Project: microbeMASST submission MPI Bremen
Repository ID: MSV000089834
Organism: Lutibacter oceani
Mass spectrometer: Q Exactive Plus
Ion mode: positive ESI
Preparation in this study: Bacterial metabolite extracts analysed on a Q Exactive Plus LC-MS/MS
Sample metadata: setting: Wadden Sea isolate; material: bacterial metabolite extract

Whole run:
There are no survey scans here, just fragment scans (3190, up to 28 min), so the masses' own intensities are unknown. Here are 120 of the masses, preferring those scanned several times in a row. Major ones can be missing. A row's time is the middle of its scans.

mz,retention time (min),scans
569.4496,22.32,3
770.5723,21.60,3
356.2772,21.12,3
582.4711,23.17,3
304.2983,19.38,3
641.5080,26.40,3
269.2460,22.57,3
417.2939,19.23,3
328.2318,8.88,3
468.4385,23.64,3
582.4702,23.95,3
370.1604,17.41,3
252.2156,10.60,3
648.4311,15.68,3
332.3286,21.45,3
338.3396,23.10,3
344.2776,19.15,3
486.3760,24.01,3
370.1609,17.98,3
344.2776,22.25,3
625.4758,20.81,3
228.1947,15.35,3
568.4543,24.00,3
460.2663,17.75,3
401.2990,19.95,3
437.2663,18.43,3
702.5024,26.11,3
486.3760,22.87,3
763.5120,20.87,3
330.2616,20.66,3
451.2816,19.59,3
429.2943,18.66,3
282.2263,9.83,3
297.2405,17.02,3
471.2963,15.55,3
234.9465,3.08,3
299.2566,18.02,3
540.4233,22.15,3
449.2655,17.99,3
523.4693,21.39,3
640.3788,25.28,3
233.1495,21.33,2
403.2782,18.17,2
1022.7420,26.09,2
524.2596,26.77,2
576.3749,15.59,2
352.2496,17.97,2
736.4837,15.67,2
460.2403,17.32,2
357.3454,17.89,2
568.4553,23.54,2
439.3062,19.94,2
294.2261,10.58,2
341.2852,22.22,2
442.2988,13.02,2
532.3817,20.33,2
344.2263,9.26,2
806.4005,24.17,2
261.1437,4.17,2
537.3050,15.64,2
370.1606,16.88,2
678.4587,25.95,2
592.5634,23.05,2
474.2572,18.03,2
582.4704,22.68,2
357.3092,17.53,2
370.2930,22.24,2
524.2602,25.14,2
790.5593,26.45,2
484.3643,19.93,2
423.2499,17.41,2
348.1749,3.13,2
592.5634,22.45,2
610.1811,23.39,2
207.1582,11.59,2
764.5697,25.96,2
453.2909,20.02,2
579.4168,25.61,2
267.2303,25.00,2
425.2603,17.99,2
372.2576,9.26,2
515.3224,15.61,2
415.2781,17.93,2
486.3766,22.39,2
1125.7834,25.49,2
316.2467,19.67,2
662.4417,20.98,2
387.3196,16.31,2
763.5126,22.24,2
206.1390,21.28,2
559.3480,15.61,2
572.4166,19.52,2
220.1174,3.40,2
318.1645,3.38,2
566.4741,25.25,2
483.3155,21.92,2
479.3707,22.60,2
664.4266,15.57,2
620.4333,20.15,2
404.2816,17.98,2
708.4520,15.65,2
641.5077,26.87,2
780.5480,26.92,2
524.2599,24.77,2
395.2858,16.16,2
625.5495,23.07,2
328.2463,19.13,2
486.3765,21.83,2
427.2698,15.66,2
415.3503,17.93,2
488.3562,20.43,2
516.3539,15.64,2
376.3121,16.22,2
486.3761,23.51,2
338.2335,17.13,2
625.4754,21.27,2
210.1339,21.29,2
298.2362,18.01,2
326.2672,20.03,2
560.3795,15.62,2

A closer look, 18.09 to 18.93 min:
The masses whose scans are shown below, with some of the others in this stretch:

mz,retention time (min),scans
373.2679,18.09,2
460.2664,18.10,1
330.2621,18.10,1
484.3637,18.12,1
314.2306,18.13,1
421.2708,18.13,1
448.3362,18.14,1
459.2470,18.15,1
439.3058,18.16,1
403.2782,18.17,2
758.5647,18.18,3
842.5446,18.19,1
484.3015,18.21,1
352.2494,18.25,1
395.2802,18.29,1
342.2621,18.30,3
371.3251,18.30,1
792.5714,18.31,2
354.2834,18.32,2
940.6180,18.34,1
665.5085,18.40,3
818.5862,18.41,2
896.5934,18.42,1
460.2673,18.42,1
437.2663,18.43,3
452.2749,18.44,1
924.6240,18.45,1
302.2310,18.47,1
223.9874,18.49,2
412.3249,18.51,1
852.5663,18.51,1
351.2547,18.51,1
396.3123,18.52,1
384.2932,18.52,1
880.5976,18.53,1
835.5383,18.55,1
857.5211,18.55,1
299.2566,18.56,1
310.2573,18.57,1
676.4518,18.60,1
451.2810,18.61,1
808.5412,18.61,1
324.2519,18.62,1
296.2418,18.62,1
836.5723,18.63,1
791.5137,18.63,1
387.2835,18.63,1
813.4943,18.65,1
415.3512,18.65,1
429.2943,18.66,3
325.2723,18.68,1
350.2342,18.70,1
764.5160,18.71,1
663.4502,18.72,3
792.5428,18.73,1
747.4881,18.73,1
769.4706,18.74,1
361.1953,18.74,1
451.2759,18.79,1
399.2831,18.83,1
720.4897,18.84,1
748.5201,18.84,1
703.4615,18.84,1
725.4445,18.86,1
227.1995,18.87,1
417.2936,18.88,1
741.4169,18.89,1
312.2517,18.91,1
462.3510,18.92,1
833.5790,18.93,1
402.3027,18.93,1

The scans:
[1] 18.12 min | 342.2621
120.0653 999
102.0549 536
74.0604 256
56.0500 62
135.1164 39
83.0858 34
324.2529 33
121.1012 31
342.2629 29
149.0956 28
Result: [M+H]+ of FA 15:1 amide of threonine, C19H35NO4; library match, given at the level the spectrum supports.
Peak assignments:
  342.2629 C19H36NO4+ precursor
  324.2529 C19H34NO3+ (loss of H2O)
  135.1164 C10H15+
  121.1012 C9H13+
  120.0653 C4H10NO3+
  102.0549 C4H8NO2+
  83.0858 C6H11+
  74.0604 C3H8NO+
  56.0500 C3H6N+

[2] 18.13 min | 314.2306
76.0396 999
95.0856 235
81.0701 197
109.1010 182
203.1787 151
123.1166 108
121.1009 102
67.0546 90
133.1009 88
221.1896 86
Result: Composition C17H32NO4+; not identified further.
Peak assignments:
  221.1896 C15H25O+ (loss of C2H7NO3)
  203.1787 C15H23+
  133.1009 C10H13+
  123.1166 C9H15+
  121.1009 C9H13+
  109.1010 C8H13+
  95.0856 C7H11+
  81.0701 C6H9+
  76.0396 C2H6NO2+
  67.0546 C5H7+

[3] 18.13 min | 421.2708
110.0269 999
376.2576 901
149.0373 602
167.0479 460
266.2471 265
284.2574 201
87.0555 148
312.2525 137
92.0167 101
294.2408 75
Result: Best ion formula, uncertain: C20H41N2O5S+. This ion alone may not settle the call.
Peak assignments:
  312.2525 C18H34NO3+
  284.2574 C17H34NO2+
  266.2471 C17H32NO+
  149.0373 C4H9N2O2S+
  110.0269 C2H8NO2S+
  92.0167 C2H6NOS+
  87.0555 C3H7N2O+

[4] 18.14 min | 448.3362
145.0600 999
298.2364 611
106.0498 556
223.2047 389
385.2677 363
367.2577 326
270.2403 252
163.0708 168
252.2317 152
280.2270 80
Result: Low-mass fragments fit 145.0600 C5H9N2O3+, 106.0498 C3H8NO3+. Formula candidates: C22H46N3O6+ 0.10. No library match.

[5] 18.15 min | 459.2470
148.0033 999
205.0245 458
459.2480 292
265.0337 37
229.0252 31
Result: Likely formula C20H40N2O6S ([M+Na]+, ion C20H40N2NaO6S+). This ion alone may not settle the call.

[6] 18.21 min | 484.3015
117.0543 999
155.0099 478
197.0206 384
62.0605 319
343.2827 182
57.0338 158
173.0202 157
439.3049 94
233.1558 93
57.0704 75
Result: Low-mass fragments fit 117.0543 C5H9O3+, 62.0605 C2H8NO+, 57.0704 C4H9+, 57.0338 C3H5O+. No confident formula. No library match.

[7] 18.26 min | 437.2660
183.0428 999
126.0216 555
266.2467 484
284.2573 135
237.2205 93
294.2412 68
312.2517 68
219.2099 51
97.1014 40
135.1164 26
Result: Likely formula C20H40N2O6S ([M+H]+, ion C20H41N2O6S+).
Peak assignments:
  312.2517 C18H34NO3+
  294.2412 C18H32NO2+
  284.2573 C17H34NO2+
  266.2467 C17H32NO+
  237.2205 C16H29O+
  219.2099 C16H27+
  126.0216 C2H8NO3S+
Candidates for C20H40N2O6S [M+H]+, with the chance of each:
  0.22 CCCCCCCCCCCCCC(O)CC(=O)NCC(=O)NCCS(=O)(=O)O (in silico)
  0.78 something else

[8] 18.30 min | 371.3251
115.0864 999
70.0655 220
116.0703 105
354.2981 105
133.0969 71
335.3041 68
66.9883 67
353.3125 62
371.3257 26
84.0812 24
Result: Composition C21H43N2O3+; not identified further. Likely class: Carboxylic acids and derivatives.
Peak assignments:
  371.3257 C21H43N2O3+ precursor
  335.3041 C21H39N2O+ (loss of 2 H2O)
  133.0969 C5H13N2O2+
  116.0703 C5H10NO2+
  115.0864 C5H11N2O+
  70.0655 C4H8N+

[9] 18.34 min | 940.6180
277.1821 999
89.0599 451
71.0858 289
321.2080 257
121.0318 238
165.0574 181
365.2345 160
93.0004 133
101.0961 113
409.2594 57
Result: Best ion formula, uncertain: C44H94NO17S+.
Peak assignments:
  365.2345 C18H37O5S+
  321.2080 C16H33O4S+
  277.1821 C14H29O3S+
  165.0574 C6H13O3S+
  121.0318 C4H9O2S+
  101.0961 C6H13O+
  93.0004 C2H5O2S+
  89.0599 C4H9O2+
  71.0858 C5H11+
Candidates for C44H90O17S [M+NH4]+, with the chance of each:
  0.09 CCCCCCCCCCS(=O)(=O)CCOCCOCCOCCOCCOCCOCCOCCOCCOCCOCCOCCOCCOCCOCCOCCCC (in silico)
  0.03 CCCCCCCCCCCCS(=O)(=O)OCCOCCOCCOCCOCCOCCOCCOCCOCCOCCOCCOCCOCCOCCOCCCC (in silico)
  0.88 something else

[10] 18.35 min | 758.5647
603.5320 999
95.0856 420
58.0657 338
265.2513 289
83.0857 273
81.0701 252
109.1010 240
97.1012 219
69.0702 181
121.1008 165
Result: Likely formula C42H80NO8P ([M+H]+, ion C42H81NO8P+).
Peak assignments:
  603.5320 C39H71O4+
  265.2513 C18H33O+
  121.1008 C9H13+
  109.1010 C8H13+
  97.1012 C7H13+
  95.0856 C7H11+
  83.0857 C6H11+
  81.0701 C6H9+
  69.0702 C5H9+
  58.0657 C3H8N+

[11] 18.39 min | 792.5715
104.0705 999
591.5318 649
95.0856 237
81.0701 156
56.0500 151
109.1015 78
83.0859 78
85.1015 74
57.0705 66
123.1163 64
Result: Best ion formula, uncertain: C42H83NO10P+.
Peak assignments:
  591.5318 C38H71O4+
  123.1163 C9H15+
  109.1015 C8H13+
  104.0705 C4H10NO2+
  95.0856 C7H11+
  85.1015 C6H13+
  83.0859 C6H11+
  81.0701 C6H9+
  57.0705 C4H9+
  56.0500 C3H6N+

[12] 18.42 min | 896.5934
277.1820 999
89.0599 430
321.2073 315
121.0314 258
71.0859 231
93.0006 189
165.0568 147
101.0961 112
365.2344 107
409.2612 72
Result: Low-mass fragments fit 101.0961 C6H13O+, 89.0599 C4H9O2+, 71.0859 C5H11+. Commonly read as 89.0599 (polyethylene glycol unit), though other structures fit. No confident formula. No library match.

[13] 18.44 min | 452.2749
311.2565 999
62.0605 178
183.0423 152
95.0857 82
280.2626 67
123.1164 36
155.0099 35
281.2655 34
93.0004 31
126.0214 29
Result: Fragments are those of a lysophosphatidylethanolamine. Mass fits LPE 16:1, C21H42NO7P, as [M+H]+.
Peak assignments:
  311.2565 C19H35O3+
  280.2626 C18H34NO+
  183.0423 C5H12O5P+
  95.0857 C7H11+
  62.0605 C2H8NO+

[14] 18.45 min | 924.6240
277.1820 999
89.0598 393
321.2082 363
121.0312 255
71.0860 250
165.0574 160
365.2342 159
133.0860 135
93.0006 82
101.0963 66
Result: Low-mass fragments fit 133.0860 C6H13O3+, 101.0963 C6H13O+, 89.0598 C4H9O2+, 71.0860 C5H11+. Commonly read as 89.0598 (polyethylene glycol unit), though other structures fit. No confident formula. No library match.

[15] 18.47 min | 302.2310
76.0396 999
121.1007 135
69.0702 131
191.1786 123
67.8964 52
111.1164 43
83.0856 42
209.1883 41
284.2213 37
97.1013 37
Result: A weak lead: FA 14:0;O amide of glycine, C16H31NO4, [M+H]+.
Peak assignments:
  191.1786 C14H23+
  121.1007 C9H13+
  111.1164 C8H15+
  83.0856 C6H11+
  76.0396 C2H6NO2+
  69.0702 C5H9+

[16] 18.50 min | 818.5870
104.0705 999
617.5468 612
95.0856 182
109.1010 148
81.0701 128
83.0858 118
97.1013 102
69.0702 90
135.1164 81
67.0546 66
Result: Low-mass fragments fit 135.1164 C10H15+, 109.1010 C8H13+, 104.0705 C4H10NO2+, 97.1013 C7H13+, 95.0856 C7H11+, 83.0858 C6H11+, 81.0701 C6H9+, 69.0702 C5H9+, 67.0546 C5H7+. No confident formula. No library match.

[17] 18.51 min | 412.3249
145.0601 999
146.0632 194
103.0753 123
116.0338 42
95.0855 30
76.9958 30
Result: Low-mass fragments fit 145.0601 C5H9N2O3+, 103.0753 C5H11O2+. No confident formula. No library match.

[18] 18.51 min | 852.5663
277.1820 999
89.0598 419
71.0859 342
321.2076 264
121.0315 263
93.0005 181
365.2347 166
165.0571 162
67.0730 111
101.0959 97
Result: Low-mass fragments fit 101.0959 C6H13O+, 89.0598 C4H9O2+, 71.0859 C5H11+. Commonly read as 89.0598 (polyethylene glycol unit), though other structures fit. No confident formula. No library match.

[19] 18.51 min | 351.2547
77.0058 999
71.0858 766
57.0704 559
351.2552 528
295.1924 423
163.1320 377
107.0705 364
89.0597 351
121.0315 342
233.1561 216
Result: Best ion formula, uncertain: C18H39O4S+.
Peak assignments:
  351.2552 C18H39O4S+ precursor
  295.1924 C14H31O4S+ (loss of C4H8)
  233.1561 C12H25O2S+
  163.1320 C8H19O3+
  121.0315 C4H9O2S+
  107.0705 C4H11O3+
  77.0058 C2H5OS+
  71.0858 C5H11+
  57.0704 C4H9+

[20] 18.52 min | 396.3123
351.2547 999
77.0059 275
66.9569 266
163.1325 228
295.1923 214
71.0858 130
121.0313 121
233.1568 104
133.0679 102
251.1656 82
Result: Low-mass fragments fit 163.1325 C8H19O3+, 71.0858 C5H11+. No confident formula. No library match.

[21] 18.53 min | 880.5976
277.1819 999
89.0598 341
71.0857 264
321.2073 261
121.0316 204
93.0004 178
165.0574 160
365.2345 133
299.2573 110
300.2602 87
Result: Low-mass fragments fit 89.0598 C4H9O2+, 71.0857 C5H11+. Commonly read as 89.0598 (polyethylene glycol unit), though other structures fit. No confident formula. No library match.

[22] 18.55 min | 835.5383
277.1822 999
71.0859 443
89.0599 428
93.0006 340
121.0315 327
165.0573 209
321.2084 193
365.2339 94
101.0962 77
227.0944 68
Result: Low-mass fragments fit 101.0962 C6H13O+, 89.0599 C4H9O2+, 71.0859 C5H11+. Commonly read as 89.0599 (polyethylene glycol unit), though other structures fit. No confident formula. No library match.

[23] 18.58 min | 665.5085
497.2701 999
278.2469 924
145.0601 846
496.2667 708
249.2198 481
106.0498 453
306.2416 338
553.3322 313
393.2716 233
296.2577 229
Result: Likely formula C38H68N2O7 ([M+H]+, ion C38H69N2O7+).
Peak assignments:
  306.2416 C19H32NO2+
  296.2577 C18H34NO2+
  278.2469 C18H32NO+
  249.2198 C17H29O+
  145.0601 C5H9N2O3+
  106.0498 C3H8NO3+
Candidates for C38H68N2O7 [M+H]+, with the chance of each:
  0.43 CCCCCCC=CCCCCCCCC(=O)OC(C=CCCCCCCC)CCCCCCC(=O)NCC(=O)NC(CO)C(=O)O
  0.57 something else

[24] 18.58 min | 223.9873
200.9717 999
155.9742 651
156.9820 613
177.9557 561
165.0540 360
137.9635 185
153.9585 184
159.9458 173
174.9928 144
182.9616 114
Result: Reads as inorganic or metal-containing ion.

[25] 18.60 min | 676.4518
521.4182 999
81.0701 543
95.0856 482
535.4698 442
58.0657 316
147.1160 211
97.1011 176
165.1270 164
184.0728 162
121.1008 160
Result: Formula candidates: C35H67NO9P+ 0.56. Assuming C35H67NO9P+: peaks explained: 535.4698 C34H63O4+, 521.4182 C32H57O5+, 184.0728 C5H15NO4P+, 165.1270 C11H17O+, 147.1160 C11H15+, 121.1008 C9H13+, 97.1011 C7H13+, 95.0856 C7H11+, 81.0701 C6H9+, 58.0657 C3H8N+. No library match.

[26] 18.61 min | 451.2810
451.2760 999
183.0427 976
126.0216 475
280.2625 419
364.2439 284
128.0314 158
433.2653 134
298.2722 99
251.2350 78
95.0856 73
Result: Low-mass fragments fit 95.0856 C7H11+. No confident formula. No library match. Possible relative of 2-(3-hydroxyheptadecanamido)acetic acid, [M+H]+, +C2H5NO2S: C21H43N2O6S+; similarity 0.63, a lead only.

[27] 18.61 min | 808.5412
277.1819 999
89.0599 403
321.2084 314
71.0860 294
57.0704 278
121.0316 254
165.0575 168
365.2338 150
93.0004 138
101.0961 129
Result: Low-mass fragments fit 101.0961 C6H13O+, 89.0599 C4H9O2+, 71.0860 C5H11+, 57.0704 C4H9+. Commonly read as 89.0599 (polyethylene glycol unit), though other structures fit. No confident formula. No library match.

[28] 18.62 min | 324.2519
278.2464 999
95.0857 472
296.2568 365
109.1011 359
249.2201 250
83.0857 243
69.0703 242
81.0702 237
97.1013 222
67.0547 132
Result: Composition C19H34NO3+; not identified further.
Peak assignments:
  296.2568 C18H34NO2+ (loss of CO)
  278.2464 C18H32NO+ (loss of CH2O2)
  249.2201 C17H29O+ (loss of C2H5NO2)
  109.1011 C8H13+
  97.1013 C7H13+
  95.0857 C7H11+
  83.0857 C6H11+
  81.0702 C6H9+
  69.0703 C5H9+
  67.0547 C5H7+

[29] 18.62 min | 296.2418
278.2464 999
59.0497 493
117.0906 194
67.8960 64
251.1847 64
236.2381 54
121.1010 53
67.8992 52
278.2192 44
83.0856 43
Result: Best ion formula, uncertain: C14H34NO5+. A better scan would help confirm this.

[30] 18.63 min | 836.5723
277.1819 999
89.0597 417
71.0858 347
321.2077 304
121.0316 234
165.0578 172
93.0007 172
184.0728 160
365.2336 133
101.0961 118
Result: Low-mass fragments fit 101.0961 C6H13O+, 89.0597 C4H9O2+, 71.0858 C5H11+. Commonly read as 89.0597 (polyethylene glycol unit), though other structures fit. No confident formula. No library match.

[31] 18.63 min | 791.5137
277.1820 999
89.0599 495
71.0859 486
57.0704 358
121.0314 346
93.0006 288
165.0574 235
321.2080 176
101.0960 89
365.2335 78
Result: Low-mass fragments fit 101.0960 C6H13O+, 89.0599 C4H9O2+, 71.0859 C5H11+, 57.0704 C4H9+. Commonly read as 89.0599 (polyethylene glycol unit), though other structures fit. No confident formula. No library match.

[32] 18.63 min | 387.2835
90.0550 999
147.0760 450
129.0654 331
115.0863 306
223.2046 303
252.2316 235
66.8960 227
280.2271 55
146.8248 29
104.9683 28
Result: Best ion formula, uncertain: C20H39N2O5+. Likely class: Carboxylic acids and derivatives.
Peak assignments:
  280.2271 C17H30NO2+
  252.2316 C16H30NO+
  223.2046 C15H27O+
  147.0760 C5H11N2O3+
  129.0654 C5H9N2O2+
  115.0863 C5H11N2O+
  90.0550 C3H8NO2+

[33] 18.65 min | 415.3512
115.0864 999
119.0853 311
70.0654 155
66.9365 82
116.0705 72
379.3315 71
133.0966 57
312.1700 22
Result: Likely formula C23H46N2O4 ([M+H]+, ion C23H47N2O4+).
Peak assignments:
  379.3315 C23H43N2O2+ (loss of 2 H2O)
  133.0966 C5H13N2O2+
  119.0853 C9H11+
  116.0705 C5H10NO2+
  115.0864 C5H11N2O+
  70.0654 C4H8N+
Candidates for C23H46N2O4 [M+H]+, with the chance of each:
  0.19 3-hydroxyoctadecanoyl ornithine, CCCCCCCCCCCCCCCC(O)CC(=O)NC(CCCN)C(=O)O
  0.81 something else

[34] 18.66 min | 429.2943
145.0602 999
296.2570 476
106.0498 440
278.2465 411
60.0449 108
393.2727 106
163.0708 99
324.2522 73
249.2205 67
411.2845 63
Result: Likely formula C22H40N2O6 ([M+H]+, ion C22H41N2O6+). Likely class: Carboxylic acids and derivatives.
Peak assignments:
  411.2845 C22H39N2O5+ (loss of H2O)
  393.2727 C22H37N2O4+ (loss of 2 H2O)
  324.2522 C19H34NO3+
  296.2570 C18H34NO2+
  278.2465 C18H32NO+
  249.2205 C17H29O+
  163.0708 C5H11N2O4+
  145.0602 C5H9N2O3+
  106.0498 C3H8NO3+
  60.0449 C2H6NO+

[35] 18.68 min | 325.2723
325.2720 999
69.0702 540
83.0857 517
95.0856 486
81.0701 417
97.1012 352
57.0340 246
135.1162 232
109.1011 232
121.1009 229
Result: Likely formula C20H38O4 ([M+H-H2O]+, ion C20H37O3+). Likely class: Glycerolipids.
Peak assignments:
  325.2720 C20H37O3+ precursor
  135.1162 C10H15+
  121.1009 C9H13+
  109.1011 C8H13+
  97.1012 C7H13+
  95.0856 C7H11+
  83.0857 C6H11+
  81.0701 C6H9+
  69.0702 C5H9+
  57.0340 C3H5O+

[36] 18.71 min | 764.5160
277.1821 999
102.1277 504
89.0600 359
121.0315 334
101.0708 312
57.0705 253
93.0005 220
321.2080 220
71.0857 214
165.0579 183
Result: Best ion formula, uncertain: C36H78NO13S+.
Peak assignments:
  321.2080 C16H33O4S+
  277.1821 C14H29O3S+
  165.0579 C6H13O3S+
  121.0315 C4H9O2S+
  93.0005 C2H5O2S+
  89.0600 C4H9O2+
  71.0857 C5H11+
  57.0705 C4H9+

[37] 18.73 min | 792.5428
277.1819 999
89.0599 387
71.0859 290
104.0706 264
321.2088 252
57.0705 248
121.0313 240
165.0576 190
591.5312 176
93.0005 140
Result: Low-mass fragments fit 104.0706 C4H10NO2+, 89.0599 C4H9O2+, 71.0859 C5H11+, 57.0705 C4H9+. Commonly read as 89.0599 (polyethylene glycol unit), though other structures fit. No confident formula. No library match.

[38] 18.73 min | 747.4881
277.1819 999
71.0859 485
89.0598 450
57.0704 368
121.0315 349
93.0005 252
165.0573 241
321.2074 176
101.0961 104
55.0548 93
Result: Best ion formula, uncertain: C41H73NaO8P+. This ion alone may not settle the call.

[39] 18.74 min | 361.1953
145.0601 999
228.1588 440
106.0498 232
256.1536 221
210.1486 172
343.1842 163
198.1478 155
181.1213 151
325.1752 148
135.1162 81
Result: Likely formula C16H28N2O7 ([M+H]+, ion C16H29N2O7+).
Peak assignments:
  325.1752 C16H25N2O5+ (loss of 2 H2O)
  256.1536 C13H22NO4+
  228.1588 C12H22NO3+
  210.1486 C12H20NO2+
  198.1478 C11H20NO2+
  181.1213 C11H17O2+
  145.0601 C5H9N2O3+
  135.1162 C10H15+
  106.0498 C3H8NO3+
Candidates for C16H28N2O7 [M+H]+, with the chance of each:
  0.12 O=C(O)CCCCCCCCCC(=O)NCC(=O)NC(CO)C(=O)O (in silico)
  0.88 something else

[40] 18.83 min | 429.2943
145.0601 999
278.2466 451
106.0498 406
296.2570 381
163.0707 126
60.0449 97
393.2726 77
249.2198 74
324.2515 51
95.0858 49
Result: Likely formula C22H40N2O6 ([M+H]+, ion C22H41N2O6+).
Peak assignments:
  393.2726 C22H37N2O4+ (loss of 2 H2O)
  324.2515 C19H34NO3+
  296.2570 C18H34NO2+
  278.2466 C18H32NO+
  249.2198 C17H29O+
  163.0707 C5H11N2O4+
  145.0601 C5H9N2O3+
  106.0498 C3H8NO3+
  95.0858 C7H11+
  60.0449 C2H6NO+

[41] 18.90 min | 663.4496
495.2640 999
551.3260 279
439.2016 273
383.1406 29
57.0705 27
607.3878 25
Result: C42H63O4P, seen as [M+H]+. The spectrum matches Tris(2,4-di-tert-butylphenyl)phosphate, CC(C)(C)c1ccc(OP(=O)(Oc2ccc(C(C)(C)C)cc2C(C)(C)C)Oc2ccc(C(C)(C)C)cc2C(C)(C)C)c(C(C)(C)C)c1 (MSI level 2).
Peak assignments:
  607.3878 C38H56O4P+ (loss of C4H8)
  551.3260 C34H48O4P+
  495.2640 C30H40O4P+
  439.2016 C26H32O4P+
  383.1406 C22H24O4P+

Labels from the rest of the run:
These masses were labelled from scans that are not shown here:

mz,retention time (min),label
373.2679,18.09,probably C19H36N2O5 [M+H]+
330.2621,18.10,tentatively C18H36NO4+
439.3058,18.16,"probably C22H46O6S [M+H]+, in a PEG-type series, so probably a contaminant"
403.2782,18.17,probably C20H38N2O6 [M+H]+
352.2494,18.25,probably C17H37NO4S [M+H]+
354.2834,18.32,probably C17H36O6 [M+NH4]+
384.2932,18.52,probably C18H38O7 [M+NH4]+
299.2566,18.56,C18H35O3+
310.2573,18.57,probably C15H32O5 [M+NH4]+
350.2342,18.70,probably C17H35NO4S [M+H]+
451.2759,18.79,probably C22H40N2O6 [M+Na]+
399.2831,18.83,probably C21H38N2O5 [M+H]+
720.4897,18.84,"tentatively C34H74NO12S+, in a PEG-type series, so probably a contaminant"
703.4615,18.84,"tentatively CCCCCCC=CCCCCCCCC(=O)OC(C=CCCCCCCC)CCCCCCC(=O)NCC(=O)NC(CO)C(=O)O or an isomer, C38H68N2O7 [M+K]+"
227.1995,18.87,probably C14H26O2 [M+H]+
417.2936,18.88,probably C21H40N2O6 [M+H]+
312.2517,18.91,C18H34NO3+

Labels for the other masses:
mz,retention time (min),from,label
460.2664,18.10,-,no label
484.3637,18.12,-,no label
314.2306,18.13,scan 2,C17H32NO4+
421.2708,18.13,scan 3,tentatively C20H41N2O5S+
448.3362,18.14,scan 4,no label
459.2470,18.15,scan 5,probably C20H40N2O6S [M+Na]+
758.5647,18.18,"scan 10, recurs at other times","probably C42H80NO8P [M+H]+ (perhaps background, or a peak's tail)"
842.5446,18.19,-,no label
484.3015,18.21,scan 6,no label
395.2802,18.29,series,"probably a PEG-type polymer or detergent, one of a series with steps of C2H4O"
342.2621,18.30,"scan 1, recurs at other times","putatively FA 15:1 amide of threonine, C19H35NO4 [M+H]+ (perhaps background, or a peak's tail)"
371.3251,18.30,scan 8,C21H43N2O3+
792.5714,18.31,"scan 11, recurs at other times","tentatively C42H83NO10P+ (perhaps background, or a peak's tail)"
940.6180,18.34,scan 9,"tentatively C44H94NO17S+, in a PEG-type series, so probably a contaminant"
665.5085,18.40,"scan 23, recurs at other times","probably C38H68N2O7 [M+H]+ (perhaps background, or a peak's tail)"
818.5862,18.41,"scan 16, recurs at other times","no label (perhaps background, or a peak's tail)"
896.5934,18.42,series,"probably a PEG-type polymer or detergent, one of a series with steps of C2H4O"
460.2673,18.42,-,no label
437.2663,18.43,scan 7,probably C20H40N2O6S [M+H]+
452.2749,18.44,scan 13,"LPE 16:1, C21H42NO7P [M+H]+"
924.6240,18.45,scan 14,no label
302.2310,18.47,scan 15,"tentatively FA 14:0;O amide of glycine, C16H31NO4 [M+H]+"
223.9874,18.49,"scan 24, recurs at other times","probably an inorganic or metal-containing ion (perhaps background, or a peak's tail)"
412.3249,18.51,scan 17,no label
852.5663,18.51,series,"probably a PEG-type polymer or detergent, one of a series with steps of C2H4O"
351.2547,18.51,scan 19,"tentatively C18H39O4S+, in a PEG-type series, so probably a contaminant"
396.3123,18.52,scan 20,no label
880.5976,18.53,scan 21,no label
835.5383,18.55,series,"probably a PEG-type polymer or detergent, one of a series with steps of C2H4O"
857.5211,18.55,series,"probably a PEG-type polymer or detergent, one of a series with steps of C2H4O"
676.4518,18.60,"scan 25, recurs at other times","no label (perhaps background, or a peak's tail)"
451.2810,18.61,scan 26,no label
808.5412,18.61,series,"probably a PEG-type polymer or detergent, one of a series with steps of C2H4O"
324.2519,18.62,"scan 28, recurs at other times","C19H34NO3+ (perhaps background, or a peak's tail)"
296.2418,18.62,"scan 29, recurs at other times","tentatively C14H34NO5+ (perhaps background, or a peak's tail)"
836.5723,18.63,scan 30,no label
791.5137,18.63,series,"probably a PEG-type polymer or detergent, one of a series with steps of C2H4O"
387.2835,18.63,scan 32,tentatively C20H39N2O5+
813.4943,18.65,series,"probably a PEG-type polymer or detergent, one of a series with steps of C2H4O"
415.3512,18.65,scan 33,probably C23H46N2O4 [M+H]+
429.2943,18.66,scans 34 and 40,probably C22H40N2O6 [M+H]+
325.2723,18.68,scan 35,probably C20H38O4 [M+H-H2O]+
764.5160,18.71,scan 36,"tentatively C36H78NO13S+, in a PEG-type series, so probably a contaminant"
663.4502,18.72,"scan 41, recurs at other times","putatively Tris(2,4-di-tert-butylphenyl)phosphate, C42H63O4P [M+H]+, usually a lab contaminant (perhaps background, or a peak's tail)"
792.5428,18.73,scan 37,no label
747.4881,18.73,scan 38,"tentatively C41H73NaO8P+, in a PEG-type series, so probably a contaminant"
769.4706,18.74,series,"probably a PEG-type polymer or detergent, one of a series with steps of C2H4O"
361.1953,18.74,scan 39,probably C16H28N2O7 [M+H]+
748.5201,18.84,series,"probably a PEG-type polymer or detergent, one of a series with steps of C2H4O"
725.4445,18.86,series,"probably a PEG-type polymer or detergent, one of a series with steps of C2H4O"
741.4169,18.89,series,"probably a PEG-type polymer or detergent, one of a series with steps of C2H4O"
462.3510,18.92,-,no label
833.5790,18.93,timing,probably [2M+H]+ of the molecule that gives 417.2936 (C21H40N2O6)
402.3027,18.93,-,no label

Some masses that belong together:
- At 18.88 min, 2 masses probably come from one molecule, C21H40N2O6: 417.2936 [M+H]+ and 833.5790 [2M+H]+.